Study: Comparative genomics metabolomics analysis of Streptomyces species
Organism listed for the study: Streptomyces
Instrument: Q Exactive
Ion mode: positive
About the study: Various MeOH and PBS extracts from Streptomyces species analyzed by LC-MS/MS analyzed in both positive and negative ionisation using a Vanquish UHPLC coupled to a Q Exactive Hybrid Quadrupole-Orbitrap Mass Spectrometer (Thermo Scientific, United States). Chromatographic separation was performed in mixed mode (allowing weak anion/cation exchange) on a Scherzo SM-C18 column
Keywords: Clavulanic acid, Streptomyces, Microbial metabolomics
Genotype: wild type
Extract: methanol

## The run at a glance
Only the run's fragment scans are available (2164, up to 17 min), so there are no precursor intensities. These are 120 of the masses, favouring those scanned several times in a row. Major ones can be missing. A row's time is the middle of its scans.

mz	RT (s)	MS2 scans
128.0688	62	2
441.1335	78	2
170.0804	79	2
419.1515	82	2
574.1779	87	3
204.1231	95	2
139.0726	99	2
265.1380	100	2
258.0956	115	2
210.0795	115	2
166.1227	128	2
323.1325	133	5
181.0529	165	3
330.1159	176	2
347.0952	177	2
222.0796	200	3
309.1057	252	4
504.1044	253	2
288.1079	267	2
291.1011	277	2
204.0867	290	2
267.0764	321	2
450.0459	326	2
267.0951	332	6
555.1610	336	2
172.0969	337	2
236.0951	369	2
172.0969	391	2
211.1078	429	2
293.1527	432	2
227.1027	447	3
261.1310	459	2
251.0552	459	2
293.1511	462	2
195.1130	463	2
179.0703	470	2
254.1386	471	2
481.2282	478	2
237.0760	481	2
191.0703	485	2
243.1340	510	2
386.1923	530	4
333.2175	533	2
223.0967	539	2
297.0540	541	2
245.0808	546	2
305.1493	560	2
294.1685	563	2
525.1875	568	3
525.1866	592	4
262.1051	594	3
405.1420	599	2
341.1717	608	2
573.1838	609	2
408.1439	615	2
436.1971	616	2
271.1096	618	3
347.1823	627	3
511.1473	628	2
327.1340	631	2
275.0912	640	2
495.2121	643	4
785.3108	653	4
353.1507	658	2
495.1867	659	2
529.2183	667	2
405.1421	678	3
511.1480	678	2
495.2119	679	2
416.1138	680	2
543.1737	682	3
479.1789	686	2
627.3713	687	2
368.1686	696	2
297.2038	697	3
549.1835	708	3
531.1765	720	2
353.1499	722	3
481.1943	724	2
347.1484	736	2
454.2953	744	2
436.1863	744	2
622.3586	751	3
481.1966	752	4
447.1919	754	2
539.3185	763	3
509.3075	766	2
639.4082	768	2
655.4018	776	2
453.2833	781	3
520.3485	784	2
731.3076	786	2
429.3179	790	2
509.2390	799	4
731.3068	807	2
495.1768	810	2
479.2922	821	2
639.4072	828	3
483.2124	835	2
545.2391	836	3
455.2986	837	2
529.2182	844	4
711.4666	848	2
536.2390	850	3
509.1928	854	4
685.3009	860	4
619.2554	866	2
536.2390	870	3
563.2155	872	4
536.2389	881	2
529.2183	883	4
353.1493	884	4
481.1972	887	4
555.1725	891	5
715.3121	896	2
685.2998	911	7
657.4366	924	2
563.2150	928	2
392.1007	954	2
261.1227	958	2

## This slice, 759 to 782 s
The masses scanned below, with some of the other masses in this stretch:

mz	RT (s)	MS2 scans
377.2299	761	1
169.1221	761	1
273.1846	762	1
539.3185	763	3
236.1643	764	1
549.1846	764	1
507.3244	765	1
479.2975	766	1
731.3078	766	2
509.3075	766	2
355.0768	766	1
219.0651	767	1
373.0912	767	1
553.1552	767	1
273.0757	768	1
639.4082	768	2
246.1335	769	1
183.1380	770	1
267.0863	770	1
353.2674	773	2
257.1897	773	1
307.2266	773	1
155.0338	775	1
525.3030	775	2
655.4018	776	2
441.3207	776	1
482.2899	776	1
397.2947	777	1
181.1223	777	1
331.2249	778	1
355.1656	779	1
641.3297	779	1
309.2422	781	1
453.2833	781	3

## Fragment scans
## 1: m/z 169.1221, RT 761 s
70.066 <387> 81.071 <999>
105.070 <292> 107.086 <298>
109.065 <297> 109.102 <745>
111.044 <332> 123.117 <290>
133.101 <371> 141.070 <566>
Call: Losses from the precursor: 2 H2O to 133.101, CH2O2 to 123.117, C2H4O2 to 109.102. Fragments with one fitting formula: 123.117 C9H15+, 111.044 C6H7O2+, 109.102 C8H13+, 109.065 C7H9O+, 107.086 C8H11+, 81.071 C6H9+. No formula scored well. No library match.

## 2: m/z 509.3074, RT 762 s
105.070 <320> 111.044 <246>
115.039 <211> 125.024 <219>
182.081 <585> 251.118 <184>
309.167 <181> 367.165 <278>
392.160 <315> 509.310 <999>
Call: Fragments with one fitting formula: 125.024 C6H5O3+, 115.039 C5H7O3+, 111.044 C6H7O2+, 105.070 C8H9+. No formula scored well. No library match.

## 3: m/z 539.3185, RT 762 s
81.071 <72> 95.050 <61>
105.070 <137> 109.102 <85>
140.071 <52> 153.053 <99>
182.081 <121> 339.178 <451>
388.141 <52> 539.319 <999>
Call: Ion C27H48NaO9+, likely [M+Na]+ of C27H48O9; structure open. A better scan would help confirm this.
Fragment ions: 81.071 = C6H9+; 95.050 = C6H7O+; 105.070 = C8H9+; 109.102 = C8H13+; 153.053 = C6H10NaO3+; 339.178 = C16H28NaO6+; 539.319 = precursor

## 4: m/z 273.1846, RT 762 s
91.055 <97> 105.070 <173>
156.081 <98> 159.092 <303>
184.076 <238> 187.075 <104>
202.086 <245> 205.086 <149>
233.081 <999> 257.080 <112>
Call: Ion formula C18H25O2+; adduct and structure open. A better scan would help confirm this. Much of the strong signal is not assigned to this ion.

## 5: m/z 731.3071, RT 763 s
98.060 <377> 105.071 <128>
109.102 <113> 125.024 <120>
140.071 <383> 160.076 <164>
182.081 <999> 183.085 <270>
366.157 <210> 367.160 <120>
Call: Fragments with one fitting formula: 140.071 C7H10NO2+, 125.024 C6H5O3+, 109.102 C8H13+, 105.071 C8H9+, 98.060 C5H8NO+. No formula scored well. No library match.

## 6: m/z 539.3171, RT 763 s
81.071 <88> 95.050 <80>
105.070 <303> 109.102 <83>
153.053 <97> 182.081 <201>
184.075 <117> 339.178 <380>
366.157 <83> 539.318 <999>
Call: Fragments with one fitting formula: 109.102 C8H13+, 105.070 C8H9+, 95.050 C6H7O+, 81.071 C6H9+. No formula scored well. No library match.

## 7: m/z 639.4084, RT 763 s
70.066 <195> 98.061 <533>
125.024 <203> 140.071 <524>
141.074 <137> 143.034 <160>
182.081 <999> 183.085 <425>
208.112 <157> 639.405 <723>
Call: Fragments with one fitting formula: 143.034 C6H7O4+, 140.071 C7H10NO2+, 125.024 C6H5O3+, 98.061 C5H8NO+. No formula scored well. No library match.

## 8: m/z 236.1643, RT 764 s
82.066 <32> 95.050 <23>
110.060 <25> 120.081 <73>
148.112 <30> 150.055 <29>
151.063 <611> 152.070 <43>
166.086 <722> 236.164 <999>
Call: Tentatively Padimate A, CCCCCOC(=O)c1ccc(N(C)C)cc1 (C14H21NO2, [M+H]+).
Fragment ions: 82.066 = C5H8N+; 120.081 = C8H10N+; 148.112 = C10H14N+ (C4H8O2 lost); 150.055 = C8H8NO2+ (C6H14 lost); 151.063 = C8H9NO2+•; 152.070 = C8H10NO2+ (C6H12 lost); 166.086 = C9H12NO2+ (C5H10 lost); 236.164 = precursor
Structure candidates for C14H21NO2 [M+H]+, most likely first: Padimate A, CCCCCOC(=O)c1ccc(N(C)C)cc1, p=0.76; 3-methylbutyl 3-(dimethylamino)benzoate, CC(C)CCOC(=O)c1cccc(N(C)C)c1, p=0.04; none of these, p=0.20

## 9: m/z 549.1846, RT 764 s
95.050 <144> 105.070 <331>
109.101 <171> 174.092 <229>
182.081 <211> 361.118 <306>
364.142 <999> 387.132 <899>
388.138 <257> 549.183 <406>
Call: Best ion formula, uncertain: C27H30N2NaO9+. This ion alone may not settle the call.
Fragment ions: 95.050 = C6H7O+; 105.070 = C8H9+; 109.101 = C8H13+; 174.092 = C11H12NO+; 182.081 = C9H12NO3+; 364.142 = C21H20N2O4+•; 387.132 = C21H20N2NaO4+; 388.138 = C18H23NNaO7+; 549.183 = precursor

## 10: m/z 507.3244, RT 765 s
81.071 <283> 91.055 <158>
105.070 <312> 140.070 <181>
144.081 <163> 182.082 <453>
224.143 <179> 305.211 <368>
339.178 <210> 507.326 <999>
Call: Fragments with one fitting formula: 144.081 C10H10N+, 105.070 C8H9+, 91.055 C7H7+, 81.071 C6H9+. No formula scored well. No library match.

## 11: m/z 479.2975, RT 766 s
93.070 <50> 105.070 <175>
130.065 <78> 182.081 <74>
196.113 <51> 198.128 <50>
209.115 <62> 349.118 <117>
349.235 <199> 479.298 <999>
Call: Fragments with one fitting formula: 130.065 C9H8N+, 105.070 C8H9+, 93.070 C7H9+. No formula scored well. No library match.

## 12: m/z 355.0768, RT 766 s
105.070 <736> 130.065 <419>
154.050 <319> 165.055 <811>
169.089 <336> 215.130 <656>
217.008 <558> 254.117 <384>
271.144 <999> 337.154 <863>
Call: Fragments with one fitting formula: 154.050 C7H8NO3+, 130.065 C9H8N+, 105.070 C8H9+. No formula scored well. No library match.

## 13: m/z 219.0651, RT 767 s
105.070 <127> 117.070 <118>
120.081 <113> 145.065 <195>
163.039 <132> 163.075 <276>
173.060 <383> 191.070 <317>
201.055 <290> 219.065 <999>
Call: The ion is best explained as C12H11O4+.
Fragment ions: 105.070 = C8H9+; 117.070 = C9H9+; 145.065 = C10H9O+ (C2H2O3 lost); 163.039 = C9H7O3+ (C3H4O lost); 163.075 = C10H11O2+ (C2O2 lost); 173.060 = C11H9O2+ (CH2O2 lost); 191.070 = C11H11O3+ (CO lost); 201.055 = C12H9O3+ (H2O lost); 219.065 = precursor

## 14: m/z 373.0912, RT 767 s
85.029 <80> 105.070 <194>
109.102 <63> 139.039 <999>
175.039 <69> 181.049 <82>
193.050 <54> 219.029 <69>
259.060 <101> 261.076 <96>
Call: Fragments with one fitting formula: 139.039 C7H7O3+, 109.102 C8H13+, 105.070 C8H9+, 85.029 C4H5O2+. No formula scored well. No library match.

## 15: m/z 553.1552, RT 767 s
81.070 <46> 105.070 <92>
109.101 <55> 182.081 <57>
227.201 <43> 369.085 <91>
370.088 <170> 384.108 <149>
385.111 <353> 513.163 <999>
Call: Fragments with one fitting formula: 109.101 C8H13+, 105.070 C8H9+. No formula scored well. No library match.

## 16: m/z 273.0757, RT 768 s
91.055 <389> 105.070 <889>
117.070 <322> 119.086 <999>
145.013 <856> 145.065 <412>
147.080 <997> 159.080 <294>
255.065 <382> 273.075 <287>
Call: Ion C15H13O5+, likely [M+H]+ of C15H12O5; structure open.
Fragment ions: 91.055 = C7H7+; 105.070 = C8H9+; 117.070 = C9H9+; 145.013 = C5H5O5+; 145.065 = C10H9O+; 159.080 = C11H11O+; 255.065 = C15H11O4+ (H2O lost); 273.075 = precursor

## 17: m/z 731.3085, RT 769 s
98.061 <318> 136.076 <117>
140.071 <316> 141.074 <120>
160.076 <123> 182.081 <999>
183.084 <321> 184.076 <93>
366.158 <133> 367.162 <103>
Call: Fragments with one fitting formula: 140.071 C7H10NO2+, 136.076 C8H10NO+, 98.061 C5H8NO+. No formula scored well. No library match.

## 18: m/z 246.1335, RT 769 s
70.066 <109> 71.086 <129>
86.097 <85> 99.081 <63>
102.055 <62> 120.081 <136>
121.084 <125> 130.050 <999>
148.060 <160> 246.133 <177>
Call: Ion C11H20NO5+, likely [M+H]+ of C11H19NO5; structure open.
Fragment ions: 70.066 = C4H8N+; 71.086 = C5H11+; 86.097 = C5H12N+; 99.081 = C6H11O+; 102.055 = C4H8NO2+; 120.081 = C8H10N+; 130.050 = C5H8NO3+; 148.060 = C5H10NO4+ (C6H10O lost); 246.133 = precursor

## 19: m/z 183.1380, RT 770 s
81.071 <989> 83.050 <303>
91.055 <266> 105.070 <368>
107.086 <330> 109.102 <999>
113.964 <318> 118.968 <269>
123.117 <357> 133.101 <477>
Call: Ion C11H19O2+, likely [M+H]+ of C11H18O2; structure open.
Fragment ions: 81.071 = C6H9+; 83.050 = C5H7O+; 91.055 = C7H7+; 105.070 = C8H9+; 107.086 = C8H11+ (C3H8O2 lost); 109.102 = C8H13+ (C3H6O2 lost); 123.117 = C9H15+ (C2H4O2 lost); 133.101 = C10H13+

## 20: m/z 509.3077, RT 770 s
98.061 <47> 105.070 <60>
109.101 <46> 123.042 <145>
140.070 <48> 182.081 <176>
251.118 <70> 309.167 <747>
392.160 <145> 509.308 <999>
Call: Fragments with one fitting formula: 109.101 C8H13+, 105.070 C8H9+, 98.061 C5H8NO+. No formula scored well. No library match.

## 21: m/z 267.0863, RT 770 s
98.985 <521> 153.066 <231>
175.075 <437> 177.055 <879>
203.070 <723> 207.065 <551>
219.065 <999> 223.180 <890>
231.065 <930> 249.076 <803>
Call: Ion C13H15O6+, likely [M+H]+ of C13H14O6; structure open.
Fragment ions: 175.075 = C11H11O2+ (C2H4O4 lost); 177.055 = C10H9O3+ (C3H6O3 lost); 203.070 = C12H11O3+ (CH2O2 + H2O lost); 207.065 = C11H11O4+ (C2H4O2 lost); 219.065 = C12H11O4+ (CH4O2 lost); 231.065 = C13H11O4+ (2 H2O lost); 249.076 = C13H13O5+ (H2O lost)

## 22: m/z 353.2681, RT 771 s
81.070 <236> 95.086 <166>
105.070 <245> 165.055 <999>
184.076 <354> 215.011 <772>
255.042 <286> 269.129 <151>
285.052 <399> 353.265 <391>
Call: Fragments with one fitting formula: 105.070 C8H9+, 95.086 C7H11+, 81.070 C6H9+. No formula scored well. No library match.

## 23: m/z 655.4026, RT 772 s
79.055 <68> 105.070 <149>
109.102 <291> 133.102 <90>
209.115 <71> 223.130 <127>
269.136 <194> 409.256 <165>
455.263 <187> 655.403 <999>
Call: Ion C33H60NaO11+, likely [M+Na]+ of C33H60O11; structure open. Class: Fatty Acyls.
Fragment ions: 79.055 = C6H7+; 105.070 = C8H9+; 109.102 = C8H13+; 133.102 = C10H13+; 209.115 = C10H18NaO3+; 269.136 = C12H22NaO5+; 409.256 = C21H38NaO6+; 455.263 = C22H40NaO8+; 655.403 = precursor

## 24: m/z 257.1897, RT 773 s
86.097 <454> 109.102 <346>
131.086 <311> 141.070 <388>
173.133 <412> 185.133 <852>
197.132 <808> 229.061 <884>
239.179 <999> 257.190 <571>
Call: Losses from the precursor: H2O to 239.179. Fragments with one fitting formula: 173.133 C13H17+, 141.070 C11H9+, 131.086 C10H11+, 109.102 C8H13+. No formula scored well. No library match.

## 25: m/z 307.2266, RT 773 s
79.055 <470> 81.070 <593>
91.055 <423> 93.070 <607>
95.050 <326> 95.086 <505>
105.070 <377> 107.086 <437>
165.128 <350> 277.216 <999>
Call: Ion formula C19H31O3+; adduct and structure open.
Fragment ions: 79.055 = C6H7+; 81.070 = C6H9+; 91.055 = C7H7+; 93.070 = C7H9+; 95.050 = C6H7O+; 95.086 = C7H11+; 105.070 = C8H9+; 107.086 = C8H11+; 165.128 = C11H17O+; 277.216 = C18H29O2+ (CH2O lost)

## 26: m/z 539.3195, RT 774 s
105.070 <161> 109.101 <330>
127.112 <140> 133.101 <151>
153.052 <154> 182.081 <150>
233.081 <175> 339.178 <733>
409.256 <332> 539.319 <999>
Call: Fragments with one fitting formula: 133.101 C10H13+, 127.112 C8H15O+, 109.101 C8H13+, 105.070 C8H9+. No formula scored well. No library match.

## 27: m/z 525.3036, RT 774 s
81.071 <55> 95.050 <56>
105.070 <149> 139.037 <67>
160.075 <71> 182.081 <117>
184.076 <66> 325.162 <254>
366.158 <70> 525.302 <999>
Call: Fragments with one fitting formula: 105.070 C8H9+, 95.050 C6H7O+, 81.071 C6H9+. No formula scored well. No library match.

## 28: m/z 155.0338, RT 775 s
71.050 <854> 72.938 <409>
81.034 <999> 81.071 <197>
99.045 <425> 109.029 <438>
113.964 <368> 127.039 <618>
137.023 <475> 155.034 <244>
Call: Likely patulin, O=C1C=C2C(=CCOC2O)O1 or a close isomer (C7H6O4, [M+H]+).
Fragment ions: 71.050 = C4H7O+ (C3O3 lost); 81.034 = C5H5O+ (C2H2O3 lost); 99.045 = C5H7O2+ (C2O2 lost); 109.029 = C6H5O2+ (CH2O2 lost); 127.039 = C6H7O3+ (CO lost); 137.023 = C7H5O3+ (H2O lost); 155.034 = precursor
Structure candidates for C7H6O4 [M+H]+, most likely first: patulin, O=C1C=C2C(=CCOC2O)O1, p=0.48; neopatulin, O=C1C=C2COC(O)C=C2O1, p=0.06; none of these, p=0.46

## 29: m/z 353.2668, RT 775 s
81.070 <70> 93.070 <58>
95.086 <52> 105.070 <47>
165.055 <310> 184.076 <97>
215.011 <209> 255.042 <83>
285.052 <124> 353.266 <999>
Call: Fragments with one fitting formula: 105.070 C8H9+, 95.086 C7H11+, 93.070 C7H9+, 81.070 C6H9+. No formula scored well. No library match.

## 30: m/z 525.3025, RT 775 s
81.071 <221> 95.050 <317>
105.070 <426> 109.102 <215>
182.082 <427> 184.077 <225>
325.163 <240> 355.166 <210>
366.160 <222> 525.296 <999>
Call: Fragments with one fitting formula: 109.102 C8H13+, 105.070 C8H9+, 95.050 C6H7O+. No formula scored well. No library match.

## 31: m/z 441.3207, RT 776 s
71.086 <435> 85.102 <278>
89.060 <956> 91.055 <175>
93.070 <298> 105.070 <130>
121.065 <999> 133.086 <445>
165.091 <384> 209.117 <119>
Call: Tentatively CCCCCCCCCc1ccc(OCCOCCOCCOCCOCCO)cc1 or a related isomer (C25H44O6, [M+H]+).
Fragment ions: 71.086 = C5H11+; 85.102 = C6H13+; 91.055 = C7H7+; 93.070 = C7H9+; 105.070 = C8H9+; 121.065 = C8H9O+; 165.091 = C10H13O2+; 209.117 = C12H17O3+
Structure candidates for C25H44O6 [M+H]+, most likely first: CCCCCCCCCc1ccc(OCCOCCOCCOCCOCCO)cc1, p=0.28; CCCCCCC(C)(C)c1ccc(OCCOCCOCCOCCOCCO)cc1, p=0.14; none of these, p=0.58

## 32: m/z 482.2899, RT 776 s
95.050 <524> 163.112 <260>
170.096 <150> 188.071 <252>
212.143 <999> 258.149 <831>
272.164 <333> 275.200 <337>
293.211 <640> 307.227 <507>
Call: Ion C29H40NO5+, likely [M+H]+ of C29H39NO5; structure open.
Fragment ions: 95.050 = C6H7O+; 163.112 = C11H15O+; 170.096 = C12H12N+; 188.071 = C11H10NO2+; 212.143 = C15H18N+; 258.149 = C16H20NO2+; 272.164 = C17H22NO2+; 275.200 = C18H27O2+; 293.211 = C18H29O3+

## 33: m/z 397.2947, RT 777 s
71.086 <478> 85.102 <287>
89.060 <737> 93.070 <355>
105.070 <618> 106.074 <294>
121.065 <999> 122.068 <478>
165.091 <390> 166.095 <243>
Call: Tentatively nonoxynol 4, CCCCCCCCCc1ccc(OCCOCCOCCOCCO)cc1 or a related isomer (C23H40O5, [M+H]+).
Fragment ions: 71.086 = C5H11+; 85.102 = C6H13+; 93.070 = C7H9+; 105.070 = C8H9+; 121.065 = C8H9O+; 165.091 = C10H13O2+
Structure candidates for C23H40O5 [M+H]+, most likely first: nonoxynol 4, CCCCCCCCCc1ccc(OCCOCCOCCOCCO)cc1, p=0.28; CCCCCCC(C)(C)c1ccc(OCCOCCOCCOCCO)cc1, p=0.09; none of these, p=0.63

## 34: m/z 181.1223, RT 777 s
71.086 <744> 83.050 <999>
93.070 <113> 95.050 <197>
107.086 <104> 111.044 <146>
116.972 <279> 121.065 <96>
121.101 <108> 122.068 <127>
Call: Ion C11H17O2+, likely [M+H]+ of C11H16O2; structure open.
Fragment ions: 71.086 = C5H11+; 83.050 = C5H7O+ (C6H10O lost); 93.070 = C7H9+ (C4H8O2 lost); 95.050 = C6H7O+ (C5H10O lost); 107.086 = C8H11+ (C3H6O2 lost); 111.044 = C6H7O2+ (C5H10 lost); 121.065 = C8H9O+ (C3H8O lost); 121.101 = C9H13+ (C2H4O2 lost)

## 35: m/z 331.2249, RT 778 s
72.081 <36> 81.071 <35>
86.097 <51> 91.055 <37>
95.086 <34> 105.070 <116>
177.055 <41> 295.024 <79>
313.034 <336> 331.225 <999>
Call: Fragments with one fitting formula: 105.070 C8H9+, 95.086 C7H11+, 91.055 C7H7+, 86.097 C5H12N+, 72.081 C4H10N+. No formula scored well. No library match.

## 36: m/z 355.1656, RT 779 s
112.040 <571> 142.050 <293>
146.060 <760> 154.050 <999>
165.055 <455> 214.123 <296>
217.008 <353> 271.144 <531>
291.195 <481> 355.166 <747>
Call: Best ion formula, uncertain: C20H23N2O4+.
Fragment ions: 112.040 = C5H6NO2+; 142.050 = C6H8NO3+; 146.060 = C9H8NO+; 154.050 = C7H8NO3+; 165.055 = C9H9O3+; 214.123 = C14H16NO+; 271.144 = C16H19N2O2+ (C4H4O2 lost); 355.166 = precursor

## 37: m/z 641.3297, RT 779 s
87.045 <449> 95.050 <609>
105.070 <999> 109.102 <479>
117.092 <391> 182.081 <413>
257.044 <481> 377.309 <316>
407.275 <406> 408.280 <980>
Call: Fragments with one fitting formula: 109.102 C8H13+, 105.070 C8H9+, 95.050 C6H7O+, 87.045 C4H7O2+. No formula scored well. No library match.

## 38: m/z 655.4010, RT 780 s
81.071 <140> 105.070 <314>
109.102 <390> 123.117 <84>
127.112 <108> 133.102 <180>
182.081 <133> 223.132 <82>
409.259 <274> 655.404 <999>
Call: Ion C33H60NaO11+, likely [M+Na]+ of C33H60O11; structure open. A better scan would help confirm this.
Fragment ions: 81.071 = C6H9+; 105.070 = C8H9+; 109.102 = C8H13+; 123.117 = C9H15+; 127.112 = C8H15O+; 133.102 = C10H13+; 223.132 = C11H20NaO3+; 409.259 = C23H37O6+; 655.404 = precursor

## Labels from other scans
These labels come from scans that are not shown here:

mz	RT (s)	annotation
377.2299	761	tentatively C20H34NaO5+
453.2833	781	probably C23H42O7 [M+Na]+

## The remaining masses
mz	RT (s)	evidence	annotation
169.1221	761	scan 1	no label
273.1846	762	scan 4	probably C18H25O2+ (the spectrum may be mixed)
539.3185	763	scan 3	probably C27H48O9 [M+Na]+
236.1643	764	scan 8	tentatively Padimate A, C14H21NO2 [M+H]+
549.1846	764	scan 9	tentatively C27H30N2NaO9+
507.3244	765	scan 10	no label
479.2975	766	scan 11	no label
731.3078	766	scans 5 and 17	no label
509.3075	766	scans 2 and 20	no label
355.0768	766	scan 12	no label
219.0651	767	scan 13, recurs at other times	C12H11O4+ (perhaps background, or a peak's tail)
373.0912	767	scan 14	no label
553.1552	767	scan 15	no label
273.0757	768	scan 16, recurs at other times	probably C15H12O5 [M+H]+ (perhaps background, or a peak's tail)
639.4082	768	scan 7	no label
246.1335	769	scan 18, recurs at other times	probably C11H19NO5 [M+H]+ (perhaps background, or a peak's tail)
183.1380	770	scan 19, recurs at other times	probably C11H18O2 [M+H]+ (perhaps background, or a peak's tail)
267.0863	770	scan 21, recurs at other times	probably C13H14O6 [M+H]+ (perhaps background, or a peak's tail)
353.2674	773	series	probably an ethoxylated polymer, in a series 44.026 Da apart in neutral mass
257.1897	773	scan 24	no label
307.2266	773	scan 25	C19H31O3+
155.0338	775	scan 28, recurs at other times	likely patulin or an isomer, C7H6O4 [M+H]+ (perhaps background, or a peak's tail)
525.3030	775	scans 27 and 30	no label
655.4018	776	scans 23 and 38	probably C33H60O11 [M+Na]+
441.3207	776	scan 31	tentatively CCCCCCCCCc1ccc(OCCOCCOCCOCCOCCO)cc1 or an isomer, C25H44O6 [M+H]+, usually a lab contaminant
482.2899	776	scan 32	probably C29H39NO5 [M+H]+
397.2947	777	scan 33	tentatively nonoxynol 4 or an isomer, C23H40O5 [M+H]+, usually a lab contaminant
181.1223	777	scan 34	probably C11H16O2 [M+H]+
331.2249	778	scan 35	no label
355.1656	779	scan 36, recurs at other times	tentatively C20H23N2O4+ (perhaps background, or a peak's tail)
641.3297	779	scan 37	no label
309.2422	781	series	probably an ethoxylated polymer, in a series 44.026 Da apart in neutral mass